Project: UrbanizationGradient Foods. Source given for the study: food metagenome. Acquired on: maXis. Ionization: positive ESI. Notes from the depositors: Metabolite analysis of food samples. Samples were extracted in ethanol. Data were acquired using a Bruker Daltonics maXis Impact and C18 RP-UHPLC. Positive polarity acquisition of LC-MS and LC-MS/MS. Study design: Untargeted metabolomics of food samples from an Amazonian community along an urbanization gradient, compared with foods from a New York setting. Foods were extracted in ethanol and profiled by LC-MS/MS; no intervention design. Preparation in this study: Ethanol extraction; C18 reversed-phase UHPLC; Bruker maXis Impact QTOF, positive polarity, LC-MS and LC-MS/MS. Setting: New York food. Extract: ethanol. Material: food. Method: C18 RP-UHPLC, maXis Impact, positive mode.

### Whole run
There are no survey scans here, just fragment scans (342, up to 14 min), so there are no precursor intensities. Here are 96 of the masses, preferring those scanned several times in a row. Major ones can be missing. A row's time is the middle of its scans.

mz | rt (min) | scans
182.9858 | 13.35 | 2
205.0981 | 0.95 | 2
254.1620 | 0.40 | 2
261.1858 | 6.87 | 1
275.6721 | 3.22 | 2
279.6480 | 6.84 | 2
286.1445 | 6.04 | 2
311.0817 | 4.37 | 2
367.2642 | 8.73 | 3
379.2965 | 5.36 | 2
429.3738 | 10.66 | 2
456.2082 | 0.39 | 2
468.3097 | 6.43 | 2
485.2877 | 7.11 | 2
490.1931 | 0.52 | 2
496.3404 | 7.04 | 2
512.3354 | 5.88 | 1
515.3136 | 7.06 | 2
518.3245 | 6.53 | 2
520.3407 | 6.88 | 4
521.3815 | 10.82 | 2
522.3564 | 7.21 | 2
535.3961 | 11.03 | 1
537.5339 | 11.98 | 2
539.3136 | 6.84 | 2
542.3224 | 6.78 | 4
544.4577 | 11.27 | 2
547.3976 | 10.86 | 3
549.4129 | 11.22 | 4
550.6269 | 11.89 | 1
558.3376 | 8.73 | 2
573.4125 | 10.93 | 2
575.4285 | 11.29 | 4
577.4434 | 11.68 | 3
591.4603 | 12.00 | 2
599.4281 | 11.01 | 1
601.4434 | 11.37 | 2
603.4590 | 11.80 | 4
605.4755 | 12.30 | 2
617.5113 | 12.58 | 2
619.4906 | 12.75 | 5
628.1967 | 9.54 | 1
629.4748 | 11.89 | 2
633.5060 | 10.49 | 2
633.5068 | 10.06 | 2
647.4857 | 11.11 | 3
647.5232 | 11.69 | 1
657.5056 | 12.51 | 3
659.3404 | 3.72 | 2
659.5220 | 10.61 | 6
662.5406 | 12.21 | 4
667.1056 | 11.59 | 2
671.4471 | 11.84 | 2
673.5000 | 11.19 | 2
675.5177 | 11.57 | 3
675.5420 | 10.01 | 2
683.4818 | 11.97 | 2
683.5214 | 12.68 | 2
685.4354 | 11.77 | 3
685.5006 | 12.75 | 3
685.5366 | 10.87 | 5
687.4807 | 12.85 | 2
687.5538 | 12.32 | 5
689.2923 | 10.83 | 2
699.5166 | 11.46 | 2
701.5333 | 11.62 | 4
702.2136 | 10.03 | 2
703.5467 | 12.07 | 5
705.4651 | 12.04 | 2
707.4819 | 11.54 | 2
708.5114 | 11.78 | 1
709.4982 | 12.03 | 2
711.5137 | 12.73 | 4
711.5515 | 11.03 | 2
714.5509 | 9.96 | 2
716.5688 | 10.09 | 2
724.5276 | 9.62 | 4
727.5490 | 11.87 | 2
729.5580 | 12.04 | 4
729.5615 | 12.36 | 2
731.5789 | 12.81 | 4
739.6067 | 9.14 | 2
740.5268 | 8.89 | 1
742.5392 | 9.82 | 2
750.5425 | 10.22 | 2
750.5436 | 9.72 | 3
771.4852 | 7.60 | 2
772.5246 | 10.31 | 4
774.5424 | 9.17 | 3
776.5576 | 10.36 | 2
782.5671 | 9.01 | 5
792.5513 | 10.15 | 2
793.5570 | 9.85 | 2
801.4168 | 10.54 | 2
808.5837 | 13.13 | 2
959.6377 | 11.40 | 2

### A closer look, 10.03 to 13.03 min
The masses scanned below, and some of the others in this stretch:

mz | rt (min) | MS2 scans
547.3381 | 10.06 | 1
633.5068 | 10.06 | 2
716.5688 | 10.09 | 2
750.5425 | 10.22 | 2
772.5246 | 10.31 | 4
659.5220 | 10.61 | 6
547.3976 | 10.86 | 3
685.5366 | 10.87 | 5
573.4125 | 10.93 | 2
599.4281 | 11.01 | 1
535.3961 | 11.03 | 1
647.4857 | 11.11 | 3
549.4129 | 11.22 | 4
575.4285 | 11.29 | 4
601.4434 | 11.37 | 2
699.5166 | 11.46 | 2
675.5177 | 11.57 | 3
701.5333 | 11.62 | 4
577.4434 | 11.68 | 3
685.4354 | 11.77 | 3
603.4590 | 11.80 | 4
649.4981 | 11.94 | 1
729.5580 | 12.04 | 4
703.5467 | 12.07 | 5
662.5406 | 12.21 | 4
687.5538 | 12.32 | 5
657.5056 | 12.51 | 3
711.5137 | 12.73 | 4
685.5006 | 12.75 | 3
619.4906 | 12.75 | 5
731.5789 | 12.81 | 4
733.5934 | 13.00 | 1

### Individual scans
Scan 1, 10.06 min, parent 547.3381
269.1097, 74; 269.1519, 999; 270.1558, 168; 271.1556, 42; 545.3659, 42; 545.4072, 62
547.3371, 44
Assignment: Candidate ion formulas, none certain: C30H47N2O7+, score 0.13. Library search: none.

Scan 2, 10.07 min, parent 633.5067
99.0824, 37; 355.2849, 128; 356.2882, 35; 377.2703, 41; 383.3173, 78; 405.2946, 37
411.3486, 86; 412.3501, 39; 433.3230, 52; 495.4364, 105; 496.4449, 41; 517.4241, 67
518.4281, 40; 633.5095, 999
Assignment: Ion C37H70NaO6+, likely [M+Na]+ of C37H70O6; structure open. This scan alone may not settle the call.
Assigned peaks: 633.5095 = C37H70NaO6+ (precursor); 517.4241 = C31H58NaO4+; 377.2703 = C21H38NaO4+

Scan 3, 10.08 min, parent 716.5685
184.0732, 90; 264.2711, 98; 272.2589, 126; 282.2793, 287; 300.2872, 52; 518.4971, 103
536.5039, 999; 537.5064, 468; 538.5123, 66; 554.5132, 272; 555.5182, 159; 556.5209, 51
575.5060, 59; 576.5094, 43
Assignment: Ion C40H78NO9+, likely [M+H]+ of C40H77NO9; structure open. Class: Sphingolipids.
Assigned peaks: 575.5060 = C37H67O4+; 555.5182 = C38H67O2+; 554.5132 = C38H66O2+•; 536.5039 = C34H66NO3+; 518.4971 = C34H64NO2+; 282.2793 = C18H36NO+; 272.2589 = C16H34NO2+; 264.2711 = C18H34N+

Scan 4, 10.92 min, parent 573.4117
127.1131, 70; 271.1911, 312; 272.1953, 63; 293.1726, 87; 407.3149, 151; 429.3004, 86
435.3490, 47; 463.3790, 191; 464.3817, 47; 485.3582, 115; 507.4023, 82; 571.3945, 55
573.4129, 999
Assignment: Tentative composition C33H58NaO6+.
Assigned peaks: 573.4129 = C33H58NaO6+ (precursor); 507.4023 = C29H56NaO5+; 429.3004 = C25H42NaO4+; 407.3149 = C23H44NaO4+; 293.1726 = C15H26NaO4+; 127.1131 = C8H15O+

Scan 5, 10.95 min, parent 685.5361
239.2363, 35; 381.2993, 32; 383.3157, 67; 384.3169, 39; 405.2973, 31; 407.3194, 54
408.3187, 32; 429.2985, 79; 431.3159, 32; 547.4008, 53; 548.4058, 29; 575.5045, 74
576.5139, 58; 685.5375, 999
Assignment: Tentative composition C41H74NaO6+.
Assigned peaks: 685.5375 = C41H74NaO6+ (precursor); 429.2985 = C25H42NaO4+; 407.3194 = C25H43O4+; 381.2993 = C21H42NaO4+

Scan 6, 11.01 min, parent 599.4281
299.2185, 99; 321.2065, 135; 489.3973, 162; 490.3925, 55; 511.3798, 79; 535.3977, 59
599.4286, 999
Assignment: Tentative composition C35H60NaO6+.
Assigned peaks: 599.4286 = C35H60NaO6+ (precursor); 535.3977 = C30H56NaO6+

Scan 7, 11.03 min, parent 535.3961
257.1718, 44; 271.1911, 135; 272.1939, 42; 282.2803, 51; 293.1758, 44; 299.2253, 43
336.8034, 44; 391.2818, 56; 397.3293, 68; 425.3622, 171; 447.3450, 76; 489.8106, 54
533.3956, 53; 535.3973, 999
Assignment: Tentative composition C30H56NaO6+.
Assigned peaks: 447.3450 = C26H48NaO4+; 425.3622 = C24H50NaO4+; 397.3293 = C22H46NaO4+; 391.2818 = C22H40NaO4+; 299.2253 = C17H31O4+

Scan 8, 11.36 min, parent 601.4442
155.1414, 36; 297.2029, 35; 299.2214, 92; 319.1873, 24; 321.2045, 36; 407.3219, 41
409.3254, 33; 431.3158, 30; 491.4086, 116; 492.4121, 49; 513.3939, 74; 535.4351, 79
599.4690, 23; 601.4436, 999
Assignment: Tentative composition C35H62NaO6+.
Assigned peaks: 601.4436 = C35H62NaO6+ (precursor); 535.4351 = C31H60NaO5+; 491.4086 = C29H56NaO4+; 321.2045 = C17H30NaO4+; 299.2214 = C15H32NaO4+

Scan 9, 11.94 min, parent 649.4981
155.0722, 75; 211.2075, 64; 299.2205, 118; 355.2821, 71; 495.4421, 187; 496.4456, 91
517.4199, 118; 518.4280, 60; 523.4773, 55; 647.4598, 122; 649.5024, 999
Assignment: Tentative composition C37H70NaO7+.
Assigned peaks: 649.5024 = C37H70NaO7+ (precursor); 523.4773 = C33H63O4+; 355.2821 = C19H40NaO4+; 299.2205 = C15H32NaO4+; 211.2075 = C14H27O+; 155.0722 = C8H11O3+

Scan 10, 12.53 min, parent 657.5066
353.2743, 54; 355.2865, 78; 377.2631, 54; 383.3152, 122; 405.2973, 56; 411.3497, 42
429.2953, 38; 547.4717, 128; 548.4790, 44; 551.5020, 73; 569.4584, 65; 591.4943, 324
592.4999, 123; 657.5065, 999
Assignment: Tentative composition C39H70NaO6+. The call may need more than this one scan.

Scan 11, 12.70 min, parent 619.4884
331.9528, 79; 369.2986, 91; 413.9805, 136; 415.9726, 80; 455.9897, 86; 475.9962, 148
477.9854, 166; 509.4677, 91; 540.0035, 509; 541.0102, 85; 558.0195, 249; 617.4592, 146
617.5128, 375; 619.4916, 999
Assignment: The ion is C36H68NaO6+. Some main peaks are unassigned, so the spectrum may be mixed.

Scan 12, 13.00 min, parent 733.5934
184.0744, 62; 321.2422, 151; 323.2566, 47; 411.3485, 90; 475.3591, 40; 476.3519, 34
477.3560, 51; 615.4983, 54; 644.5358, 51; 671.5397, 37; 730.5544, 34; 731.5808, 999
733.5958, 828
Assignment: Candidate ion formulas, none certain: C40H81N2O9+, score 0.10. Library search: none.

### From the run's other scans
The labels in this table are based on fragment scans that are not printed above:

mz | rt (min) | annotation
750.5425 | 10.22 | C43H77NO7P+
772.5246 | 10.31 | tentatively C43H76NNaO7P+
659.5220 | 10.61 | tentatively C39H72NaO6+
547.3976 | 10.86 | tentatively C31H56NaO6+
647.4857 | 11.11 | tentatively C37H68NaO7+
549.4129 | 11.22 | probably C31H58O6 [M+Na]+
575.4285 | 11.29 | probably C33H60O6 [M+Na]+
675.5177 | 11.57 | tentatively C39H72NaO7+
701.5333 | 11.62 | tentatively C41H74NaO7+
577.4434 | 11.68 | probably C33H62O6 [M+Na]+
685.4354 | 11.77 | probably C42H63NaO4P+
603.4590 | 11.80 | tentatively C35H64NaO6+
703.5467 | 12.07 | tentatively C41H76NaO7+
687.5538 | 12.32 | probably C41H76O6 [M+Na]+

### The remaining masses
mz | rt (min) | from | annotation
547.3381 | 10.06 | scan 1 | unassigned
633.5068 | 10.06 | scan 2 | probably C37H70O6 [M+Na]+
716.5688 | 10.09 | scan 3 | probably C40H77NO9 [M+H]+
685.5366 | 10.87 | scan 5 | tentatively C41H74NaO6+
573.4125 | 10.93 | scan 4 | tentatively C33H58NaO6+
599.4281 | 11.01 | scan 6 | tentatively C35H60NaO6+
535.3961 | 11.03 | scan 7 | tentatively C30H56NaO6+
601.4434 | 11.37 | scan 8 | tentatively C35H62NaO6+
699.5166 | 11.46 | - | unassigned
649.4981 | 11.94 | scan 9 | tentatively C37H70NaO7+
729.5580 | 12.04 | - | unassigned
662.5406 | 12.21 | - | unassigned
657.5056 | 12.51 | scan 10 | tentatively C39H70NaO6+
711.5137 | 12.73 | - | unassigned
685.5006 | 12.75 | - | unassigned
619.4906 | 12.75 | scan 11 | probably C36H68NaO6+ (the spectrum may be mixed)
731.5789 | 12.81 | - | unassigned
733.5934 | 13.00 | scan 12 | unassigned